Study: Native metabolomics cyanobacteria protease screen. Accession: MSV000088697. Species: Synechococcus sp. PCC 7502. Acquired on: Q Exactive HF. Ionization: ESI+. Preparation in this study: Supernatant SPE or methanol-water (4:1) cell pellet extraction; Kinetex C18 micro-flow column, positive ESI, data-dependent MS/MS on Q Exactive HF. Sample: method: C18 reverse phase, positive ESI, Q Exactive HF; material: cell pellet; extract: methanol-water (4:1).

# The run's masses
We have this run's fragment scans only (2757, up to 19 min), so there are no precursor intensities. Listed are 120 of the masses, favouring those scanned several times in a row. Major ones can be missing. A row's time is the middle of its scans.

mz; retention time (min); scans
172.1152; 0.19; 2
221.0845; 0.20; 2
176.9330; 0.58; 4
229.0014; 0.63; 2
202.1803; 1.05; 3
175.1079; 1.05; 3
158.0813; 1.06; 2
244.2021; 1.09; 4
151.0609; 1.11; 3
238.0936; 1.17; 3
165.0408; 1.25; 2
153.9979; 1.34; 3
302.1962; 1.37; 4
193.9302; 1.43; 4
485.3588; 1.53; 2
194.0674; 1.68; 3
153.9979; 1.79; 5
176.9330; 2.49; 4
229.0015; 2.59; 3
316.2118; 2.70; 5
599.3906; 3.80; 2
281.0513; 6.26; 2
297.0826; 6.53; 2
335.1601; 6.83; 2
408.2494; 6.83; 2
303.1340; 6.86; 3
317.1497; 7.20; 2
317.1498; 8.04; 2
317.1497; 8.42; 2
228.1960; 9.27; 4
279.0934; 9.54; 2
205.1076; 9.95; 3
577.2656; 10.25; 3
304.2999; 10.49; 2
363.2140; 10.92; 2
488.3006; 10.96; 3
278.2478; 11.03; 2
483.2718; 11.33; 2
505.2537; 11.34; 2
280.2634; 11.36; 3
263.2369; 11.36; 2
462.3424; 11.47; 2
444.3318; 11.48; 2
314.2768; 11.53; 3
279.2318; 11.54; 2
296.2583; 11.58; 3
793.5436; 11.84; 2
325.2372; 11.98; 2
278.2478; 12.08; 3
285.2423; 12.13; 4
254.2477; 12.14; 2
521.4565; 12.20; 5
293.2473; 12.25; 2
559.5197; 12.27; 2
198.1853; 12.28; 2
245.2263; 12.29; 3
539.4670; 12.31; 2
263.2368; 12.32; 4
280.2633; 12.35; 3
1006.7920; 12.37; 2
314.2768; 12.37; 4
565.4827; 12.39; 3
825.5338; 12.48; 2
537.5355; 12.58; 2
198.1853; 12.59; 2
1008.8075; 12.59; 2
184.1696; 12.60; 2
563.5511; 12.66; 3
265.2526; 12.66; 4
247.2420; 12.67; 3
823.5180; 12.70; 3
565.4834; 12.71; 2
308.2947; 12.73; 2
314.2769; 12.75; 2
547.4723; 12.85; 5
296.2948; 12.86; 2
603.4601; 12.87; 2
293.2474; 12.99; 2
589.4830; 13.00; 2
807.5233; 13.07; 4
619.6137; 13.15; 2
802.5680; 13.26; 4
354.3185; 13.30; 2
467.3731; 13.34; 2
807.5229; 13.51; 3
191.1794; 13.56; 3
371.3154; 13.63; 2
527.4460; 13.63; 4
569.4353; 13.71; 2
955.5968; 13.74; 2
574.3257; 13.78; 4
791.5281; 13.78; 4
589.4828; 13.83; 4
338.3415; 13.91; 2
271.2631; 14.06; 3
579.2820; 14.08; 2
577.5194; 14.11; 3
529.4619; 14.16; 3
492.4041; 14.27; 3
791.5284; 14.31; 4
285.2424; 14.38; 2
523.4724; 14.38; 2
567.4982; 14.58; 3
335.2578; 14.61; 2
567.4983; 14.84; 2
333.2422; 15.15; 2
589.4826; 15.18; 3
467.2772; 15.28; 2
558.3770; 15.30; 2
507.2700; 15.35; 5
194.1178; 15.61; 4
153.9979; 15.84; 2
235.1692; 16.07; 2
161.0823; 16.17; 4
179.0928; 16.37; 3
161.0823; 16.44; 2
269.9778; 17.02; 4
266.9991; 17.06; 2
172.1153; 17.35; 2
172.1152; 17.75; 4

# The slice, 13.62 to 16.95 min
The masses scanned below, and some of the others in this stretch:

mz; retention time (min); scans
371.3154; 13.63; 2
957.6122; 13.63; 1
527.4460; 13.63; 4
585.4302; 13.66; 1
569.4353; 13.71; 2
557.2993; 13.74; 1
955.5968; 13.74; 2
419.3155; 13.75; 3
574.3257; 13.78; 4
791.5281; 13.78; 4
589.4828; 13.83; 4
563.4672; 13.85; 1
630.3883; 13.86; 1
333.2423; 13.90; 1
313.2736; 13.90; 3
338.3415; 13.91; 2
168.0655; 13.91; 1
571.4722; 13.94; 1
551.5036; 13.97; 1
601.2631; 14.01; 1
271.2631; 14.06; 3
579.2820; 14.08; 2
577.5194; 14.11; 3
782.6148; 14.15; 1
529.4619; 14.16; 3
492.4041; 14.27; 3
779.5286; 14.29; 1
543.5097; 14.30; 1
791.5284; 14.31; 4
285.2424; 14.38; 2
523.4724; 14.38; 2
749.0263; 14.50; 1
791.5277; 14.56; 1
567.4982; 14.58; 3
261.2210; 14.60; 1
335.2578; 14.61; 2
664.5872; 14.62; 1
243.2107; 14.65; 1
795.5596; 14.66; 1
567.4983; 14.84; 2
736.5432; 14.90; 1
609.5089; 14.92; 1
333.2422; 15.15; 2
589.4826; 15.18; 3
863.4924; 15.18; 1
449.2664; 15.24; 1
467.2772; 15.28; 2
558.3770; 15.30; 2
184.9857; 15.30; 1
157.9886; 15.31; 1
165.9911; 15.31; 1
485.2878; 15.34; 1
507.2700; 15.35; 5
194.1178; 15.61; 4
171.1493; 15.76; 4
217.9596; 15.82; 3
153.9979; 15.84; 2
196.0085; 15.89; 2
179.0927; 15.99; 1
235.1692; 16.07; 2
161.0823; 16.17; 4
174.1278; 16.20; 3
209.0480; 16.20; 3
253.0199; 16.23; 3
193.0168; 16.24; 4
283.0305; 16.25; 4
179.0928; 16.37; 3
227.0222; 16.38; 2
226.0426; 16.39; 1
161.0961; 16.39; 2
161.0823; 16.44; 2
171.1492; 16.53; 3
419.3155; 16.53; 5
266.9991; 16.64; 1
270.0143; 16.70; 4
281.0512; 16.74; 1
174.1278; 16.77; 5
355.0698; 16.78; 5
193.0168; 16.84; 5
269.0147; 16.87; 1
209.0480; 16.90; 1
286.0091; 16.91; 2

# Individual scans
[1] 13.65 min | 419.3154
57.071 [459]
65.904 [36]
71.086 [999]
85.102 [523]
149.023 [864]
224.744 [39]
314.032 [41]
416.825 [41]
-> Fragments with one fitting formula: 85.102 C6H13+, 71.086 C5H11+. Formula: undetermined. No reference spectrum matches.

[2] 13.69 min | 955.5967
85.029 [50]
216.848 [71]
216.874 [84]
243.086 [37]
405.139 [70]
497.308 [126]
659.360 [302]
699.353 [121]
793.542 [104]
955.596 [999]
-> Fragments with one fitting formula: 85.029 C4H5O2+. Formula: undetermined. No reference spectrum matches.

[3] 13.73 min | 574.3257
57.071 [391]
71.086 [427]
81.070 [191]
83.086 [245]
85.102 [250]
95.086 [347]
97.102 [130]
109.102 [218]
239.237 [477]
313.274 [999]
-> A weak lead: SQMG 16:0, C25H48O11S, [M+NH4]+.
Peak assignments:
313.274 = C19H37O3+
239.237 = C16H31O+
109.102 = C8H13+
97.102 = C7H13+
95.086 = C7H11+
85.102 = C6H13+
83.086 = C6H11+
81.070 = C6H9+
71.086 = C5H11+
57.071 = C4H9+

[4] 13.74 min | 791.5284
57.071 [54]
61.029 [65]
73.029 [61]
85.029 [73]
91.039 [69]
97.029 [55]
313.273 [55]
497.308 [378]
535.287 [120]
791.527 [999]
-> Tentative composition C43H76NaO11+.

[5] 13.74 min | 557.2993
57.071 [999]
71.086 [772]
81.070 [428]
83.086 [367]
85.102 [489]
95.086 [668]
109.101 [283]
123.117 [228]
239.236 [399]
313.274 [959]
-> Elutes with scan 3, and the two masses fit one molecule, C25H48O11S, as [M+NH4]+ there and [M+H]+ here. Likely the lipid SQMG 16:0 (C25H48O11S, [M+H]+).
Peak assignments:
123.117 = C9H15+
109.101 = C8H13+
95.086 = C7H11+
85.102 = C6H13+
83.086 = C6H11+
81.070 = C6H9+
71.086 = C5H11+
57.071 = C4H9+

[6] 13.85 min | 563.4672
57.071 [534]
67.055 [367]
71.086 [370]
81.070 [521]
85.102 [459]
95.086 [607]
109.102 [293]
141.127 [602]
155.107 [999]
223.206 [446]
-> Tentative composition C35H63O5+.
Peak assignments:
223.206 = C15H27O+
155.107 = C9H15O2+
141.127 = C9H17O+
109.102 = C8H13+
95.086 = C7H11+
85.102 = C6H13+
81.070 = C6H9+
71.086 = C5H11+
67.055 = C5H7+
57.071 = C4H9+

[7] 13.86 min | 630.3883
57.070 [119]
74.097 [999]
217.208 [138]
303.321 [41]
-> Fragments with one fitting formula: 74.097 C4H12N+, 57.070 C4H9+. Formula: undetermined. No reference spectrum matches.

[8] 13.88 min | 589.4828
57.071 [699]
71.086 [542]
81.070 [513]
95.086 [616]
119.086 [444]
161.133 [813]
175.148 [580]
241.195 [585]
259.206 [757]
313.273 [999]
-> Ion formula C37H65O5+; adduct and structure open. Class: Glycerolipids.
Peak assignments:
241.195 = C18H25+
175.148 = C13H19+
161.133 = C12H17+
119.086 = C9H11+
95.086 = C7H11+
81.070 = C6H9+
71.086 = C5H11+
57.071 = C4H9+

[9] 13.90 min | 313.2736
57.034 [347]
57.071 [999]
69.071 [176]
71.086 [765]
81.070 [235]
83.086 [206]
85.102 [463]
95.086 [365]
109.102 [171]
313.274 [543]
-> Likely the lipid MG 16:0 (C19H38O4, [M+H-H2O]+).
Peak assignments:
313.274 = C19H37O3+ precursor
109.102 = C8H13+
95.086 = C7H11+
85.102 = C6H13+
83.086 = C6H11+
81.070 = C6H9+
71.086 = C5H11+
69.071 = C5H9+
57.071 = C4H9+
57.034 = C3H5O+

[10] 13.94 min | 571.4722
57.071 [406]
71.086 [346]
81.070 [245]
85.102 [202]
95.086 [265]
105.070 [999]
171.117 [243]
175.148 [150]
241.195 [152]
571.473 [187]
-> Tentative composition C37H63O4+.
Peak assignments:
571.473 = C37H63O4+ precursor
175.148 = C13H19+
171.117 = C13H15+
105.070 = C8H9+
95.086 = C7H11+
85.102 = C6H13+
81.070 = C6H9+
71.086 = C5H11+
57.071 = C4H9+

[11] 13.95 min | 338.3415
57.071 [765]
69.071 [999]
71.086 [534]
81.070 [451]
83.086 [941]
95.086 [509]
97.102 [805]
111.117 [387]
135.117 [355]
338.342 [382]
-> Ion C22H44NO+, likely [M+H]+ of C22H43NO; structure open. Class: Fatty Acyls.
Peak assignments:
338.342 = C22H44NO+ precursor
135.117 = C10H15+
111.117 = C8H15+
97.102 = C7H13+
95.086 = C7H11+
83.086 = C6H11+
81.070 = C6H9+
71.086 = C5H11+
69.071 = C5H9+
57.071 = C4H9+

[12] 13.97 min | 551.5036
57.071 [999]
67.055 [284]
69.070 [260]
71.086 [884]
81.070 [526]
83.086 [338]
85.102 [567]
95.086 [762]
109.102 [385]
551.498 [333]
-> Tentative composition C35H67O4+.
Peak assignments:
109.102 = C8H13+
95.086 = C7H11+
85.102 = C6H13+
83.086 = C6H11+
81.070 = C6H9+
71.086 = C5H11+
69.070 = C5H9+
67.055 = C5H7+
57.071 = C4H9+

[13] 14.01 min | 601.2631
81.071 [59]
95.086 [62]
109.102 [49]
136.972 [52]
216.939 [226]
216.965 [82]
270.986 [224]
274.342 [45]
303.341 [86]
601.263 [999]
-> Fragments with one fitting formula: 109.102 C8H13+, 95.086 C7H11+. Formula: undetermined. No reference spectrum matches.

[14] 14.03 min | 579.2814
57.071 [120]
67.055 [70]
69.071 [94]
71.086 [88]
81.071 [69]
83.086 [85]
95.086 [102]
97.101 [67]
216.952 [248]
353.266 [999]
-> Tentative composition C25H48NaO11S+.

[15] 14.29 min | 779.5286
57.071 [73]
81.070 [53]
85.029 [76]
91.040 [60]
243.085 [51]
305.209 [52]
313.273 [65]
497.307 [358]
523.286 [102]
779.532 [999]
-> Fragments with one fitting formula: 91.040 C3H7O3+, 85.029 C4H5O2+, 81.070 C6H9+, 57.071 C4H9+. Formula: undetermined. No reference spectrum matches.

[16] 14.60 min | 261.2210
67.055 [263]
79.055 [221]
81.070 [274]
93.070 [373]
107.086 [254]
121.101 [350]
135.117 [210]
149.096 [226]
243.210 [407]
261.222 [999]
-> Ion formula C18H29O+; adduct and structure open.
Peak assignments:
261.222 = C18H29O+ precursor
149.096 = C10H13O+ loss of C8H16
135.117 = C10H15+ loss of C8H14O
121.101 = C9H13+ loss of C9H16O
107.086 = C8H11+ loss of C10H18O
93.070 = C7H9+ loss of C11H20O
81.070 = C6H9+ loss of C12H20O
79.055 = C6H7+ loss of C12H22O
67.055 = C5H7+ loss of C13H22O

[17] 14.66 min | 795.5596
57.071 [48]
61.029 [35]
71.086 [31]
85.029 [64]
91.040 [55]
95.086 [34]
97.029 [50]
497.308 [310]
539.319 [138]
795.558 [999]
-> Ion C43H80NaO11+, likely [M+Na]+ of C43H80O11; structure open.

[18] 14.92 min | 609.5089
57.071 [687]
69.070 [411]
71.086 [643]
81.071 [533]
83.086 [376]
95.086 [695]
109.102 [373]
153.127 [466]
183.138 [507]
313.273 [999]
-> Ion formula C37H69O6+; adduct and structure open. Class: Glycerolipids.
Peak assignments:
183.138 = C11H19O2+
153.127 = C10H17O+
109.102 = C8H13+
95.086 = C7H11+
83.086 = C6H11+
81.071 = C6H9+
71.086 = C5H11+
69.070 = C5H9+
57.071 = C4H9+

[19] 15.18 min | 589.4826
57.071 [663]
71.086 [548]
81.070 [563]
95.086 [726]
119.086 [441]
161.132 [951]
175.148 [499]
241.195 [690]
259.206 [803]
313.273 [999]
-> Ion formula C37H65O5+; adduct and structure open. Class: Glycerolipids.
Peak assignments:
259.206 = C18H27O+
241.195 = C18H25+
175.148 = C13H19+
161.132 = C12H17+
119.086 = C9H11+
95.086 = C7H11+
81.070 = C6H9+
71.086 = C5H11+
57.071 = C4H9+

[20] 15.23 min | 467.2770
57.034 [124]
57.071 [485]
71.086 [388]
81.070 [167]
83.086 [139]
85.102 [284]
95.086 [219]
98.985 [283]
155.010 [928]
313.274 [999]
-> Tentative composition C22H44O8P+. Class: Glycerophospholipids.
Peak assignments:
313.274 = C19H37O3+ loss of C3H7O5P
155.010 = C3H8O5P+
98.985 = H4O4P+
95.086 = C7H11+
85.102 = C6H13+
83.086 = C6H11+
81.070 = C6H9+
71.086 = C5H11+
57.071 = C4H9+
57.034 = C3H5O+

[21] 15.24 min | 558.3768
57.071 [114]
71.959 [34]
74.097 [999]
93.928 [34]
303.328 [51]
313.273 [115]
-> Fragments with one fitting formula: 74.097 C4H12N+, 57.071 C4H9+. Formula: undetermined. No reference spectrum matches.

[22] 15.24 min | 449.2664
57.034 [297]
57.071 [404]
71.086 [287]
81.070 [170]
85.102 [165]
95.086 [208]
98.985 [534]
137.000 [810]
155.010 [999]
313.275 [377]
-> Formula candidates: C22H42O7P+ 0.60; C27H38NaO4+ 0.10. If right, neutral C22H41O7P, [M+H]+. If C22H42O7P+: peaks explained: 313.275 C19H37O3+, 155.010 C3H8O5P+, 137.000 C3H6O4P+, 98.985 H4O4P+, 95.086 C7H11+, 85.102 C6H13+, 81.070 C6H9+, 71.086 C5H11+, 57.071 C4H9+, 57.034 C3H5O+. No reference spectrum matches.

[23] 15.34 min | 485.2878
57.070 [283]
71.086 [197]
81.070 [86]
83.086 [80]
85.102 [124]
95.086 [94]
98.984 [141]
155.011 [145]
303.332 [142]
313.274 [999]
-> [M+H]+ of LPG 16:0, C22H45O9P.
Peak assignments:
313.274 = C19H37O3+ loss of C3H9O6P
155.011 = C3H8O5P+
98.984 = H4O4P+
95.086 = C7H11+
85.102 = C6H13+
83.086 = C6H11+
81.070 = C6H9+
71.086 = C5H11+
57.070 = C4H9+

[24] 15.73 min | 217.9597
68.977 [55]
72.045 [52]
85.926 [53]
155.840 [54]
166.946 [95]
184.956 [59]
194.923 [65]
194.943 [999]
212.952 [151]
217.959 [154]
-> Likely inorganic or metal-containing ion.

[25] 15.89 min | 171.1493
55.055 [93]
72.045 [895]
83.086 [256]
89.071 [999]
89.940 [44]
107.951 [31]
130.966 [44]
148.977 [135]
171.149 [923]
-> Ion C9H19N2O+, likely [M+H]+ of C9H18N2O; structure open.
Peak assignments:
171.149 = C9H19N2O+ precursor
89.071 = C3H9N2O+ loss of C6H10
83.086 = C6H11+ loss of C3H8N2O
72.045 = C3H6NO+ loss of C6H13N
55.055 = C4H7+ loss of C5H12N2O
Chance of each structure for C9H18N2O [M+H]+:
3-Cyclohexyl-1,1-dimethylurea, CN(C)C(=O)NC1CCCCC1 (0.28)
none of these (0.72)

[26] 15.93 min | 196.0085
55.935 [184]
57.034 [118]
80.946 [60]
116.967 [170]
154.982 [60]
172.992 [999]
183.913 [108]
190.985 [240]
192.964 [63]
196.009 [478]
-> Likely inorganic or metal-containing ion.

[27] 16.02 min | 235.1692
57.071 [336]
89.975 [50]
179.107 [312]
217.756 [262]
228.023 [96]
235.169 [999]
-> [M+H]+ of C15H22O2; a weak lead is 3,5-Ditert-butyl-4-hydroxybenzaldehyde, CC(C)(C)c1cc(C=O)cc(C(C)(C)C)c1O or something close to it.
Peak assignments:
235.169 = C15H23O2+ precursor
179.107 = C11H15O2+ loss of C4H8
57.071 = C4H9+ loss of C11H14O2
Chance of each structure for C15H22O2 [M+H]+:
3,5-Ditert-butyl-4-hydroxybenzaldehyde, CC(C)(C)c1cc(C=O)cc(C(C)(C)C)c1O (0.41)
3,5-Di-tert-butylsalicylaldehyde, CC(C)(C)c1cc(C=O)c(O)c(C(C)(C)C)c1 (0.08)
none of these (0.51)

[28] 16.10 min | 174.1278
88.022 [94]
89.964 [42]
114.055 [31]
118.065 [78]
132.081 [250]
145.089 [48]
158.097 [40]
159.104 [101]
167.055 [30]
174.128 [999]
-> [M+H]+ of C12H15N, probably 2,2,4-Trimethyl-1,2-dihydroquinoline, CC1=CC(C)(C)Nc2ccccc21.
Peak assignments:
174.128 = C12H16N+ precursor
159.104 = C11H13N+•
158.097 = C11H12N+ loss of CH4
145.089 = C10H11N+•
132.081 = C9H10N+ loss of C3H6
118.065 = C8H8N+ loss of C4H8
Chance of each structure for C12H15N [M+H]+:
2,2,4-Trimethyl-1,2-dihydroquinoline, CC1=CC(C)(C)Nc2ccccc21 (0.81)
none of these (0.19)

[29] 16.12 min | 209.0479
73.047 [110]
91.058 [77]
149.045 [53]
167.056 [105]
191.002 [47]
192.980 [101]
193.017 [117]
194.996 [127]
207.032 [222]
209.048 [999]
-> Likely siloxane background ion.

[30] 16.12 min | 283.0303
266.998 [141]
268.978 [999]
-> Likely inorganic or metal-containing ion.

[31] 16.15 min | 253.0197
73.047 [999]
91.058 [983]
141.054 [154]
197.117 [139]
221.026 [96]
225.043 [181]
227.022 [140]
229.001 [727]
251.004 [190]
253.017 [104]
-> Reads as iron adduct ion (FeC7H17O4S+).

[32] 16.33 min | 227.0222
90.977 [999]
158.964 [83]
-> Likely inorganic or metal-containing ion.

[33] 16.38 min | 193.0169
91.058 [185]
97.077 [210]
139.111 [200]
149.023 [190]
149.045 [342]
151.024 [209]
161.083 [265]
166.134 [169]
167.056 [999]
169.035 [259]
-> Likely siloxane background ion.

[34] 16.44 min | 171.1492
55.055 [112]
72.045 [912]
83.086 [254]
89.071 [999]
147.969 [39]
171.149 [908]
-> Ion C9H19N2O+, likely [M+H]+ of C9H18N2O; structure open.
Peak assignments:
171.149 = C9H19N2O+ precursor
89.071 = C3H9N2O+ loss of C6H10
83.086 = C6H11+ loss of C3H8N2O
72.045 = C3H6NO+ loss of C6H13N
55.055 = C4H7+ loss of C5H12N2O
Chance of each structure for C9H18N2O [M+H]+:
3-Cyclohexyl-1,1-dimethylurea, CN(C)C(=O)NC1CCCCC1 (0.28)
none of these (0.72)

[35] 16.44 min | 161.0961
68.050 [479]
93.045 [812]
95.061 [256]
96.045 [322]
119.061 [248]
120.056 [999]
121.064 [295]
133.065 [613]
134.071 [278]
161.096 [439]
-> Tentative composition C11H13O+.

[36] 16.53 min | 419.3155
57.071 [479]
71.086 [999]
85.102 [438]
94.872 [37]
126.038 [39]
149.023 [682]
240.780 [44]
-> Fragments with one fitting formula: 149.023 C8H5O3+, 85.102 C6H13+, 71.086 C5H11+. Formula: undetermined. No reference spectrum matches.

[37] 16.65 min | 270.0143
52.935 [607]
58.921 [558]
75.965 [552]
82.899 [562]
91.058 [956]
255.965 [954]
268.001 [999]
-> Likely inorganic or metal-containing ion.

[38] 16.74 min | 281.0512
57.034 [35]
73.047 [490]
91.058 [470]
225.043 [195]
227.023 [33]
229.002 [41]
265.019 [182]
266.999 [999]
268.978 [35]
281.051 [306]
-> Likely siloxane background ion.

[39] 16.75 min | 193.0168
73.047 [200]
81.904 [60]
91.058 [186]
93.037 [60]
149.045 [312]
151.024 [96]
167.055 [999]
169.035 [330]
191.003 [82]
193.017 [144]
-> Likely siloxane background ion.

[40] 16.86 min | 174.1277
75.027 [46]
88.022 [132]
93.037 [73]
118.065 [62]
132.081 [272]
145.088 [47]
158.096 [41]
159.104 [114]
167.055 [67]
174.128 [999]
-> Tentatively 2,2,4-Trimethyl-1,2-dihydroquinoline, CC1=CC(C)(C)Nc2ccccc21 (C12H15N, [M+H]+).
Peak assignments:
174.128 = C12H16N+ precursor
159.104 = C11H13N+•
158.096 = C11H12N+ loss of CH4
145.088 = C10H11N+•
132.081 = C9H10N+ loss of C3H6
118.065 = C8H8N+ loss of C4H8
Chance of each structure for C12H15N [M+H]+:
2,2,4-Trimethyl-1,2-dihydroquinoline, CC1=CC(C)(C)Nc2ccccc21 (0.67)
none of these (0.33)

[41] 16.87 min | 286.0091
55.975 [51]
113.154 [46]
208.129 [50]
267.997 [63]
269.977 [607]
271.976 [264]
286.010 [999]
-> Likely inorganic or metal-containing ion.

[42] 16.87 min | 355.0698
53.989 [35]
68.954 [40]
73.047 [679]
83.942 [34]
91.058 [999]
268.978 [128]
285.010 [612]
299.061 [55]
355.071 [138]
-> Likely siloxane background ion.

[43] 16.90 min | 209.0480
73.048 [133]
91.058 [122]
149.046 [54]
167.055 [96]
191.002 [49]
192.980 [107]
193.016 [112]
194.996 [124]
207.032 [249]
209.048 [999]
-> Likely siloxane background ion.

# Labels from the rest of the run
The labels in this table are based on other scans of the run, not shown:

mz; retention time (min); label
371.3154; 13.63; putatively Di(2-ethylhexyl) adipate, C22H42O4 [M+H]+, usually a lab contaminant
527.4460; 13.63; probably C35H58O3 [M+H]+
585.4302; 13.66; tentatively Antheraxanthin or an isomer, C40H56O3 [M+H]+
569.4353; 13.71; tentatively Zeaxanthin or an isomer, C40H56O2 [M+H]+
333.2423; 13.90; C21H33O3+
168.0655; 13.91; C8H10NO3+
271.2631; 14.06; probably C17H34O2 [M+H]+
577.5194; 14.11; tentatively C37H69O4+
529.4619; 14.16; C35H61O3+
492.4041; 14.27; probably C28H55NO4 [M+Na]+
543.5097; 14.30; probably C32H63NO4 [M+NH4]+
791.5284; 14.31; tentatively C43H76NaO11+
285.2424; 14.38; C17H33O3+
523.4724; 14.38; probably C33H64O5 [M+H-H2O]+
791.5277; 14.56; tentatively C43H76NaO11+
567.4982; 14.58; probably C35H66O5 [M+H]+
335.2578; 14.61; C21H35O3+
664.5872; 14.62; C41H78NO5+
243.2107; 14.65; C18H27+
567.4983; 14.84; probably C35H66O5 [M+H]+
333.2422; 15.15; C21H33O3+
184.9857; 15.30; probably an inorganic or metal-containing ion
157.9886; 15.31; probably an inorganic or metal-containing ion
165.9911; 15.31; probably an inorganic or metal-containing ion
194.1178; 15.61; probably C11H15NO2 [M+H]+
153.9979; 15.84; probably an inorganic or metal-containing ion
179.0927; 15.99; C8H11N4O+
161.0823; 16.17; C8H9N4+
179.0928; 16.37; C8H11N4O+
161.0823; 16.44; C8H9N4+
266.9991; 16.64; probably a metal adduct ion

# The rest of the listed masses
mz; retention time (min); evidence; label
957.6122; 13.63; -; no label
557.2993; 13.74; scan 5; likely SQMG 16:0, C25H48O11S [M+H]+
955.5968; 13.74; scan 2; no label
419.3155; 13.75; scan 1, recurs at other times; no label (perhaps background, or a peak's tail)
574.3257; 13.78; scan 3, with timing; probably [M+NH4]+ of the molecule that gives 557.2993 (likely SQMG 16:0)
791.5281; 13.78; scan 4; tentatively C43H76NaO11+
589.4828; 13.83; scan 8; C37H65O5+
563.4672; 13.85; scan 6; tentatively C35H63O5+
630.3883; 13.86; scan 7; no label
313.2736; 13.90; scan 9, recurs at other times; likely MG 16:0, C19H38O4 [M+H-H2O]+ (perhaps background, or a peak's tail)
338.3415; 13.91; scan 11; probably C22H43NO [M+H]+
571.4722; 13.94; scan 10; tentatively C37H63O4+
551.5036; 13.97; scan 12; tentatively C35H67O4+
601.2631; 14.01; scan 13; no label
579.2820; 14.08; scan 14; tentatively C25H48NaO11S+
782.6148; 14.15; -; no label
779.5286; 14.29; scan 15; no label
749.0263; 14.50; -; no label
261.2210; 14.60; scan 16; C18H29O+
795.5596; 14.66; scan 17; probably C43H80O11 [M+Na]+
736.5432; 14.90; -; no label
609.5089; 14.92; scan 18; C37H69O6+
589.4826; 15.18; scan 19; C37H65O5+
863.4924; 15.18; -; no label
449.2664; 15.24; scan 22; no label
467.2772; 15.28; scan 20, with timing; probably [M+H-H2O]+ of the molecule that gives 485.2878 (LPG 16:0)
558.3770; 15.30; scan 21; no label
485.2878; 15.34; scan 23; LPG 16:0, C22H45O9P [M+H]+
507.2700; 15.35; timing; probably [M+Na]+ of the molecule that gives 485.2878 (LPG 16:0)
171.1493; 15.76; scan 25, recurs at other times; probably C9H18N2O [M+H]+ (perhaps background, or a peak's tail)
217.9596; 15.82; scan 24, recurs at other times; probably an inorganic or metal-containing ion (perhaps background, or a peak's tail)
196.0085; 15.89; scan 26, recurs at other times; probably an inorganic or metal-containing ion (perhaps background, or a peak's tail)
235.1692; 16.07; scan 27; tentatively 3,5-Ditert-butyl-4-hydroxybenzaldehyde or an isomer, C15H22O2 [M+H]+, usually a lab contaminant
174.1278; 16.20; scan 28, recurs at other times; likely 2,2,4-Trimethyl-1,2-dihydroquinoline, C12H15N [M+H]+, usually a lab contaminant (perhaps background, or a peak's tail)
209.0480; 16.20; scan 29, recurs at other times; probably a siloxane background ion (perhaps background, or a peak's tail)
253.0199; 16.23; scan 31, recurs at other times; probably an iron adduct ion (perhaps background, or a peak's tail)
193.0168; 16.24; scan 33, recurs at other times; probably a siloxane background ion (perhaps background, or a peak's tail)
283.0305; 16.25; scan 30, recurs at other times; probably an inorganic or metal-containing ion (perhaps background, or a peak's tail)
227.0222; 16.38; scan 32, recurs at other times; probably an inorganic or metal-containing ion (perhaps background, or a peak's tail)
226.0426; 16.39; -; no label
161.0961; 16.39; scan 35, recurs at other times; tentatively C11H13O+ (perhaps background, or a peak's tail)
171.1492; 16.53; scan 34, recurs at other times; probably C9H18N2O [M+H]+ (perhaps background, or a peak's tail)
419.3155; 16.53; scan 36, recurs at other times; no label (perhaps background, or a peak's tail)
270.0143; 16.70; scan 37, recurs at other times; probably an inorganic or metal-containing ion (perhaps background, or a peak's tail)
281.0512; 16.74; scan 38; probably a siloxane background ion
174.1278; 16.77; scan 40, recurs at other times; tentatively 2,2,4-Trimethyl-1,2-dihydroquinoline, C12H15N [M+H]+, usually a lab contaminant (perhaps background, or a peak's tail)
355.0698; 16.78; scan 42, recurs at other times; probably a siloxane background ion (perhaps background, or a peak's tail)
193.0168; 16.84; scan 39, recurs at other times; probably a siloxane background ion (perhaps background, or a peak's tail)
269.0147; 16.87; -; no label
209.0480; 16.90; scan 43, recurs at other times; probably a siloxane background ion (perhaps background, or a peak's tail)
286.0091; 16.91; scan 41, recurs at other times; probably an inorganic or metal-containing ion (perhaps background, or a peak's tail)

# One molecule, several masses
- At 13.74 min, 2 masses probably come from one molecule, likely SQMG 16:0 (C25H48O11S): 557.2993 [M+H]+ and 574.3257 [M+NH4]+.
- At 15.34 min, 3 masses probably come from one molecule, LPG 16:0 (C22H45O9P): 485.2878 [M+H]+, 507.2700 [M+Na]+ and 467.2772 [M+H-H2O]+.